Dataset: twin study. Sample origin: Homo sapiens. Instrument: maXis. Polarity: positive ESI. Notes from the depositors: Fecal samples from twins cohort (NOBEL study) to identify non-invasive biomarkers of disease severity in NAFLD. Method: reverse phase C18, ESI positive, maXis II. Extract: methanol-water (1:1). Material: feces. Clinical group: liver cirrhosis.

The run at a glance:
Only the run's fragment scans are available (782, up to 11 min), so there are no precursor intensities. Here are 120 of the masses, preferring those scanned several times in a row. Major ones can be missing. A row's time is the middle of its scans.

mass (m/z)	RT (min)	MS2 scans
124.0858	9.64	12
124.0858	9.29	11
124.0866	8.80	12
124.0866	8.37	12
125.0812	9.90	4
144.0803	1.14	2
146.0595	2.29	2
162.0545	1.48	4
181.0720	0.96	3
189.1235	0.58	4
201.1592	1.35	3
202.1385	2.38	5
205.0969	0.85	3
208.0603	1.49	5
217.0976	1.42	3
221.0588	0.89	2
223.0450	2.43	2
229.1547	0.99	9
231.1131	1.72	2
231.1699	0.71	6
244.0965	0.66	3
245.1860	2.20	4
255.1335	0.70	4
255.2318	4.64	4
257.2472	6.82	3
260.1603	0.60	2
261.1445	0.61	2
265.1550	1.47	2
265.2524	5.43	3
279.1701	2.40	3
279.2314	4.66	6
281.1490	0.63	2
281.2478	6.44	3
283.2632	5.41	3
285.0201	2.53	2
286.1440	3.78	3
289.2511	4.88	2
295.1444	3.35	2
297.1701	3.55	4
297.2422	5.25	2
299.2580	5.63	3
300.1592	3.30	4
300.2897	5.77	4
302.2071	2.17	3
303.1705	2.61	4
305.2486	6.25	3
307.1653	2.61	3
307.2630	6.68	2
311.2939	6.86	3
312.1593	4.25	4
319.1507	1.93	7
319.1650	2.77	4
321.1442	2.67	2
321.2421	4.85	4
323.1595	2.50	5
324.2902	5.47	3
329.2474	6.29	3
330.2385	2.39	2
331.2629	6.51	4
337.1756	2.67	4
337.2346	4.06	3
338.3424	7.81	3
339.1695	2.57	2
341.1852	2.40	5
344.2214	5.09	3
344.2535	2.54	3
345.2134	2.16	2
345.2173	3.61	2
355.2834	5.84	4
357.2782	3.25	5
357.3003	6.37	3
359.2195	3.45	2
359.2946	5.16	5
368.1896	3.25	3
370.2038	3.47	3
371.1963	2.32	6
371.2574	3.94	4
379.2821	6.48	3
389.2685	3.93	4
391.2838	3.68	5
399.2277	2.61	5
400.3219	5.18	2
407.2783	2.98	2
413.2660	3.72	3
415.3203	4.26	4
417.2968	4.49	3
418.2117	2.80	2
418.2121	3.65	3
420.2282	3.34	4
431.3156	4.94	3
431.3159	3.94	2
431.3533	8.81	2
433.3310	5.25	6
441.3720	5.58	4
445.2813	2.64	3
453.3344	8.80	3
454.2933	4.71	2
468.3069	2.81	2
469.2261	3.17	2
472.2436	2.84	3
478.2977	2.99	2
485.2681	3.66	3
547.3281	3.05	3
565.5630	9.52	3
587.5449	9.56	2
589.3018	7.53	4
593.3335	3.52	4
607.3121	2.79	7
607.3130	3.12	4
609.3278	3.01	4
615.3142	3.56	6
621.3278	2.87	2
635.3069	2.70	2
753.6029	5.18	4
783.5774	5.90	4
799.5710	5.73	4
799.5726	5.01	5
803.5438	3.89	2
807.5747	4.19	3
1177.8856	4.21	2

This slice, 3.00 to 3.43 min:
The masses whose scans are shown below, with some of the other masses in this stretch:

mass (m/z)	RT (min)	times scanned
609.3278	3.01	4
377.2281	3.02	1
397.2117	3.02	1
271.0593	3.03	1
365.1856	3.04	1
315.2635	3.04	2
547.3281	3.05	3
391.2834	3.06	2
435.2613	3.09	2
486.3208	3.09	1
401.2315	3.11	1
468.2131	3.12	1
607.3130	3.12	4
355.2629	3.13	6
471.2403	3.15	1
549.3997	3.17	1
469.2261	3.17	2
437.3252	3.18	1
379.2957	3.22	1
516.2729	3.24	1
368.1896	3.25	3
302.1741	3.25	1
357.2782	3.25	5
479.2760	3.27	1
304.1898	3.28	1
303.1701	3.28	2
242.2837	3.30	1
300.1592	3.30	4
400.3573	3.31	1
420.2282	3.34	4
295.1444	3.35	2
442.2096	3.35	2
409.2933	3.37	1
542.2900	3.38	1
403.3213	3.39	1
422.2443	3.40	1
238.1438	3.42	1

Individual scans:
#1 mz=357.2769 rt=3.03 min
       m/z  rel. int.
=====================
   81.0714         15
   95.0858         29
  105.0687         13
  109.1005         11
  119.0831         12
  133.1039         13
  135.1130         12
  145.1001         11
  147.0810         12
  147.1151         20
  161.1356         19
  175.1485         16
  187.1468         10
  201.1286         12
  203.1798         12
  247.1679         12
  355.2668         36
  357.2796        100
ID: Ion formula probably C24H37O2+.

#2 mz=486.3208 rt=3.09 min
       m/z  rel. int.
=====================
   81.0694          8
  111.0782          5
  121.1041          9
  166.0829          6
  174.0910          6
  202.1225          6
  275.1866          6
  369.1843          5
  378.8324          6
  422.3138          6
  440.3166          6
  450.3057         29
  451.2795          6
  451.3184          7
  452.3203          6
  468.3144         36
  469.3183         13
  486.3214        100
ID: Ion formula probably C29H44NO5+.

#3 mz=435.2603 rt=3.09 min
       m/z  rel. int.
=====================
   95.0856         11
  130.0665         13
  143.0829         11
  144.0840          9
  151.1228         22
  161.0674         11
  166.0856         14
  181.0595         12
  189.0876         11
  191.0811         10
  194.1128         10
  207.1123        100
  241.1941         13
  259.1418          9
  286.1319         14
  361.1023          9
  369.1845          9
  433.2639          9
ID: By mass alone: 151.1228 C9H15N2+, 95.0856 C7H11+.

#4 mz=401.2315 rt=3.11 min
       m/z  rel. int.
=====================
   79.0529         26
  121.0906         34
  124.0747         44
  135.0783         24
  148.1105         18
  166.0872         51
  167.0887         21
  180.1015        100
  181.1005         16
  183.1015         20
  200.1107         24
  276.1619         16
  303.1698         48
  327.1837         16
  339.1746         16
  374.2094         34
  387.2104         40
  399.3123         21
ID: Ion formula probably C24H33O5+. This scan alone may not settle the call. Much of the strong signal is not assigned to this ion.

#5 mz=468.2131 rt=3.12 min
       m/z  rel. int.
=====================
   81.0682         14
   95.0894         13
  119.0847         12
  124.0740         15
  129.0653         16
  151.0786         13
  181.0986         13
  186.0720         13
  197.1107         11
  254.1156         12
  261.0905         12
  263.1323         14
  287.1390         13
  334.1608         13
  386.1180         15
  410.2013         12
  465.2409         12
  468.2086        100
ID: Ion formula probably C25H30N3O6+. This scan alone may not settle the call. Estimated probability 0.77.
Peaks: 119.0847 C9H11+; 129.0653 C5H9N2O2+; 186.0720 C3H12N3O6+; 254.1156 C16H16NO2+; 261.0905 C18H13O2+; 287.1390 C16H19N2O3+ (loss of C9H11NO3); 468.2086 C25H30N3O6+ (precursor)

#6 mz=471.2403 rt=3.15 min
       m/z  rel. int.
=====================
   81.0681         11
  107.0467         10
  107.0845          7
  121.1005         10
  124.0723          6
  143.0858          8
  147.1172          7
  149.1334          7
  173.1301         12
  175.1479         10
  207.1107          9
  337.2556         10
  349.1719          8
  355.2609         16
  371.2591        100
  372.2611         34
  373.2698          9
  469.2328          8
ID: C24H39O7S+; most likely C24H38O7S as [M+H]+. No structure assigned. Estimated probability 0.75. Likely class: Steroids and steroid derivatives. This scan alone may not settle the call.
Candidates for C24H38O7S [M+H]+, with the chance of each: CC(CCC(=O)O)C1CCC2C3CCC4CC(OS(=O)(=O)O)CCC4(C)C3CC(=O)C12C (in silico) 0.10; something else 0.90
Peaks: 107.0845 C8H11+; 121.1005 C9H13+; 143.0858 C11H11+; 147.1172 C11H15+; 175.1479 C13H19+

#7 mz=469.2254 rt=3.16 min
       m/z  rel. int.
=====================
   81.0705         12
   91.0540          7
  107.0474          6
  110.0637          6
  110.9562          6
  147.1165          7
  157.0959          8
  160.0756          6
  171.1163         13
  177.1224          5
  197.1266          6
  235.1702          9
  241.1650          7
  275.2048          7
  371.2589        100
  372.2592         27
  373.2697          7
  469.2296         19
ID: By mass alone: 171.1163 C13H15+, 147.1165 C11H15+, 91.0540 C7H7+, 81.0705 C6H9+.

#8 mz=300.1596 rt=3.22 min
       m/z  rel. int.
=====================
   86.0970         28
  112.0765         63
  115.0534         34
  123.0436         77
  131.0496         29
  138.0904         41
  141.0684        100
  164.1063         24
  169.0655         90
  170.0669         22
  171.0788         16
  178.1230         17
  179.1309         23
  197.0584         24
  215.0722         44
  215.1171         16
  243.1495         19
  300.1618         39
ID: Tentatively O=C(C=CC=CC=Cc1ccc(O)c(O)c1)N1CCCCC1 (C18H21NO3, [M+H]+). Estimated probability 0.58.
Candidates for C18H21NO3 [M+H]+, with the chance of each: O=C(C=CC=CC=Cc1ccc(O)c(O)c1)N1CCCCC1 0.58; something else 0.42
Peaks: 86.0970 C5H12N+; 115.0534 C9H7+ (loss of C9H15NO3); 123.0436 C7H7O2+ (loss of C11H15NO); 131.0496 C9H7O+ (loss of C9H15NO2); 138.0904 C8H12NO+ (loss of C10H10O2); 141.0684 C11H9+ (loss of C7H13NO3); 164.1063 C10H14NO+ (loss of C8H8O2); 171.0788 C12H11O+ (loss of C6H11NO2); 178.1230 C11H16NO+ (loss of C7H6O2); 179.1309 C11H17NO+•; 197.0584 C13H9O2+ (loss of C5H13NO); 300.1618 C18H22NO3+ (precursor)

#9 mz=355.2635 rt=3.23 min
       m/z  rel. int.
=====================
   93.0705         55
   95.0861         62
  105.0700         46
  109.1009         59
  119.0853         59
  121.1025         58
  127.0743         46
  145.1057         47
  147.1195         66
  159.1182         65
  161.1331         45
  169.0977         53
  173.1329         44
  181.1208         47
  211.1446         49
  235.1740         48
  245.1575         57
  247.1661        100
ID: By mass alone: 173.1329 C13H17+, 119.0853 C9H11+, 109.1009 C8H13+, 105.0700 C8H9+, 95.0861 C7H11+, 93.0705 C7H9+.

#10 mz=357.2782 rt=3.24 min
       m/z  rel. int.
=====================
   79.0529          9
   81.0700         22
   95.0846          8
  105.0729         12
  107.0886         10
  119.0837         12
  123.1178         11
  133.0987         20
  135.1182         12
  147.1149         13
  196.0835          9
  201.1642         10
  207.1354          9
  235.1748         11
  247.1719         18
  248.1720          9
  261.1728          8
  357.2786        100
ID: The ion is C24H37O2+.

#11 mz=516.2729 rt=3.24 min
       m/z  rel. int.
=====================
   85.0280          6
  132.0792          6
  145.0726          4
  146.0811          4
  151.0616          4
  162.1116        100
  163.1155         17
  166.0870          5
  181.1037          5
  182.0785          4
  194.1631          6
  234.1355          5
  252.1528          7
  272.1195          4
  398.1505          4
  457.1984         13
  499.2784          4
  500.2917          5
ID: Neutral losses: C3H9N to 457.1984. By mass alone: 85.0280 C4H5O2+.

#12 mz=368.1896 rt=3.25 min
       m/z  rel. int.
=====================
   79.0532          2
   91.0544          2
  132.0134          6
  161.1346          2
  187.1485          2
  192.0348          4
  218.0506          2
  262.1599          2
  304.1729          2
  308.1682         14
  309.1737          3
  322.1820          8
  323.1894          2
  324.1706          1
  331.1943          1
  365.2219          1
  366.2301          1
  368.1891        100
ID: Ion formula probably C19H30NO4S+. This scan alone may not settle the call. Estimated probability 0.83.
Peaks: 79.0532 C6H7+; 91.0544 C7H7+; 161.1346 C9H21S+; 187.1485 C14H19+ (loss of C5H11NO4S); 262.1599 C16H24NS+ (loss of C3H6O4); 304.1729 C18H26NOS+ (loss of CH2O2 + H2O); 308.1682 C17H26NO2S+ (loss of C2H4O2); 322.1820 C18H28NO2S+ (loss of CH2O2); 323.1894 C18H29NO2S+•

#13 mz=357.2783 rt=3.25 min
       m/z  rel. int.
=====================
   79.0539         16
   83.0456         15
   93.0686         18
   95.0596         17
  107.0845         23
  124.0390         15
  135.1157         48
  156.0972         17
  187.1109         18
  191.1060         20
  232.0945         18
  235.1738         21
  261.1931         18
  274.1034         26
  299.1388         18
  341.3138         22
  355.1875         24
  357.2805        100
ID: By mass alone: 135.1157 C10H15+, 107.0845 C8H11+, 95.0596 C5H7N2+, 79.0539 C6H7+.

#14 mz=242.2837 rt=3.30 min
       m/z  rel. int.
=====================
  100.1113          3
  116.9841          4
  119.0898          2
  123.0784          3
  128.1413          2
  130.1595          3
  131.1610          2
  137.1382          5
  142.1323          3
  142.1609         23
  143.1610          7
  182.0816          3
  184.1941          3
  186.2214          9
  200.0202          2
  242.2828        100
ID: Neutral losses: C4H8 to 186.2214. By mass alone: 130.1595 C8H20N+, 100.1113 C6H14N+.

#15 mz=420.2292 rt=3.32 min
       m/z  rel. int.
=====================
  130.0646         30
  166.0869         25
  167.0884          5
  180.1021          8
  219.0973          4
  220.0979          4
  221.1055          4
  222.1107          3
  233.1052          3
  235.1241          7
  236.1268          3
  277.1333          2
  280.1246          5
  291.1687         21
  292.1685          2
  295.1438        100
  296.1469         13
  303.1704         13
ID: Ion formula probably C25H30N3O3+. Estimated probability 0.61.
Peaks: 130.0646 C9H8N+; 180.1021 C10H14NO2+; 291.1687 C16H23N2O3+ (loss of C9H7N); 295.1438 C18H19N2O2+ (loss of C7H11NO); 303.1704 C17H23N2O3+ (loss of C8H7N)

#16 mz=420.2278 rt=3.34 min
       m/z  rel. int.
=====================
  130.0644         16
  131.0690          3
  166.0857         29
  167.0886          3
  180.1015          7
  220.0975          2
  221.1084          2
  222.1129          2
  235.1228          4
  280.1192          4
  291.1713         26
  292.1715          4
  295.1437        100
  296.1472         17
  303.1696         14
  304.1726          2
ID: Ion formula probably C25H30N3O3+. Estimated probability 0.61.
Peaks: 130.0644 C9H8N+; 166.0857 C9H12NO2+; 180.1015 C10H14NO2+; 291.1713 C19H21N3+•; 295.1437 C18H19N2O2+ (loss of C7H11NO); 303.1696 C17H23N2O3+ (loss of C8H7N)

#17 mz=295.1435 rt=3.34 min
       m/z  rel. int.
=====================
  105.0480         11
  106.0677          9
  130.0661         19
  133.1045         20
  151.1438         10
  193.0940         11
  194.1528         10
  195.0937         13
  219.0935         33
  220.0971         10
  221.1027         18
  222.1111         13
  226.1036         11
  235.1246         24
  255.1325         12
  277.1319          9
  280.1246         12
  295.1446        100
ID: Ion formula probably C18H19N2O2+.

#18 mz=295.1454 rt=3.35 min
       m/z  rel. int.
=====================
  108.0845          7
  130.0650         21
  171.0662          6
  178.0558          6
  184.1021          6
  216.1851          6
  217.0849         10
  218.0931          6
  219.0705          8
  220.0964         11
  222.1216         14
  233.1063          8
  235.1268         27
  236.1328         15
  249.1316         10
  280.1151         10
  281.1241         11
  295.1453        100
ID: By mass alone: 130.0650 C9H8N+. Commonly read as 130.0650 (indole methylene), though other structures fit.

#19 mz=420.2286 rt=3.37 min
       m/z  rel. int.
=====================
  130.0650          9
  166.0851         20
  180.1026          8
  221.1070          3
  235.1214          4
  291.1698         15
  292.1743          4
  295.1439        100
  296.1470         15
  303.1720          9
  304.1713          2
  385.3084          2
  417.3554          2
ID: Ion formula probably C25H30N3O3+. Estimated probability 0.61.
Peaks: 130.0650 C9H8N+; 166.0851 C9H12NO2+; 235.1214 C16H15N2+ (loss of C9H15NO3); 291.1698 C16H23N2O3+ (loss of C9H7N); 295.1439 C18H19N2O2+ (loss of C7H11NO)

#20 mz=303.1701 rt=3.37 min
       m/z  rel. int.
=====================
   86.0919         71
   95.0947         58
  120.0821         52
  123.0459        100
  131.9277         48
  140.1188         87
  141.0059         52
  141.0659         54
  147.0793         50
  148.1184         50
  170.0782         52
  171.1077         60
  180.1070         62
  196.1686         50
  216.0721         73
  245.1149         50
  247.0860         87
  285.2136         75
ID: Ion formula probably C17H23N2O3+. This scan alone may not settle the call. Much of the strong signal is not assigned to this ion.

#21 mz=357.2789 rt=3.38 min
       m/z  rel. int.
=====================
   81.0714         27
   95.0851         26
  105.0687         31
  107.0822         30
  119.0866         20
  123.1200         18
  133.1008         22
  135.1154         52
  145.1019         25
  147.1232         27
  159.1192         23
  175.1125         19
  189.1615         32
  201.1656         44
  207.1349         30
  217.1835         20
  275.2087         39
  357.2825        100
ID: By mass alone: 147.1232 C5H15N4O+, 133.1008 C10H13+, 105.0687 C8H9+, 95.0851 C7H11+.

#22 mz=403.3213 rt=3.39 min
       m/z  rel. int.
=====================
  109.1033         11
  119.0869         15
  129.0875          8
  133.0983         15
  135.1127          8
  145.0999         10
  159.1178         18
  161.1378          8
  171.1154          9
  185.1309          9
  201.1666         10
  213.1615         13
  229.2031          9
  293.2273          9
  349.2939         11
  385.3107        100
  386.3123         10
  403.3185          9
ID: The ion is C26H43O3+. Estimated probability 0.96. Likely class: Steroids and steroid derivatives.
Peaks: 145.0999 C11H13+; 171.1154 C13H15+; 185.1309 C14H17+; 385.3107 C26H41O2+ (loss of H2O); 403.3185 C26H43O3+ (precursor)

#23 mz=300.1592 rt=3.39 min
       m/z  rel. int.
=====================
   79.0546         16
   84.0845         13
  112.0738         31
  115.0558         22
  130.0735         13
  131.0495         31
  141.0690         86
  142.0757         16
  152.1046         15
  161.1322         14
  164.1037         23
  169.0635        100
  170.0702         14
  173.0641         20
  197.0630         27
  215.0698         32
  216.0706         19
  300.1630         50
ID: Candidate ion formulas, none certain: C18H22NO3+ 0.82. The first would be C18H21NO3 as [M+H]+. Assuming C18H22NO3+: assigned product ions: 215.0698 C13H11O3+, 169.0635 C12H9O+, 161.1322 C12H17+, 141.0690 C11H9+, 131.0495 C9H7O+, 79.0546 C6H7+.

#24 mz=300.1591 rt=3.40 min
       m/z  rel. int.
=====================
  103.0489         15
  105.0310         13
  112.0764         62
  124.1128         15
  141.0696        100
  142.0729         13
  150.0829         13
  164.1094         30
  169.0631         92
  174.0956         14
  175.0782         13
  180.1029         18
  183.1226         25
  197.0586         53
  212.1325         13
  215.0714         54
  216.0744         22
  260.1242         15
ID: The ion is C18H22NO3+.

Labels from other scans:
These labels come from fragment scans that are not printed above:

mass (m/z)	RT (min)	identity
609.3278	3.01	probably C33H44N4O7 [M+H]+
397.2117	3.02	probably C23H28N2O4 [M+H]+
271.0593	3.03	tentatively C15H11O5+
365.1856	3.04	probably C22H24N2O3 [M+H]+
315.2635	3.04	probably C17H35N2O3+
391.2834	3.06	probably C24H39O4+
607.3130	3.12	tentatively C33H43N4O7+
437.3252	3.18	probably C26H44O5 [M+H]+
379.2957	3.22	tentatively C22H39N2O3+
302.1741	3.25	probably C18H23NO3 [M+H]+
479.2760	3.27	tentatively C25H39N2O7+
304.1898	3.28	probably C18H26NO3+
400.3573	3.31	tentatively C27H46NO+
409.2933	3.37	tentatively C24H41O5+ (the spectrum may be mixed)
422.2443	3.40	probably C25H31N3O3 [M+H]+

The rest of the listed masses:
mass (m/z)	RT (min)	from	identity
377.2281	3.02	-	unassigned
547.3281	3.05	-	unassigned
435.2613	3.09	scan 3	unassigned
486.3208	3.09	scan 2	tentatively C29H44NO5+
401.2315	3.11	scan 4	tentatively C24H33O5+ (the spectrum may be mixed)
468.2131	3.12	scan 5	tentatively C25H30N3O6+
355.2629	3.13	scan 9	unassigned
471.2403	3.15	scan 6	probably C24H38O7S [M+H]+
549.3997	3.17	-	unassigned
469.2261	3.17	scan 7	unassigned
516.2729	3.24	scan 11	unassigned
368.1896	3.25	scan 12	tentatively C19H30NO4S+
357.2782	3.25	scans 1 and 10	tentatively C24H37O2+
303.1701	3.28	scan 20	tentatively C17H23N2O3+ (the spectrum may be mixed)
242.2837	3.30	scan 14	unassigned
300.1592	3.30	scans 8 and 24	tentatively O=C(C=CC=CC=Cc1ccc(O)c(O)c1)N1CCCCC1, C18H21NO3 [M+H]+
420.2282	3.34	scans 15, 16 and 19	tentatively C25H30N3O3+
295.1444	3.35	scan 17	tentatively C18H19N2O2+
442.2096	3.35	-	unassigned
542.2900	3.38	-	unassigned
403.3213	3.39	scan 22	C26H43O3+
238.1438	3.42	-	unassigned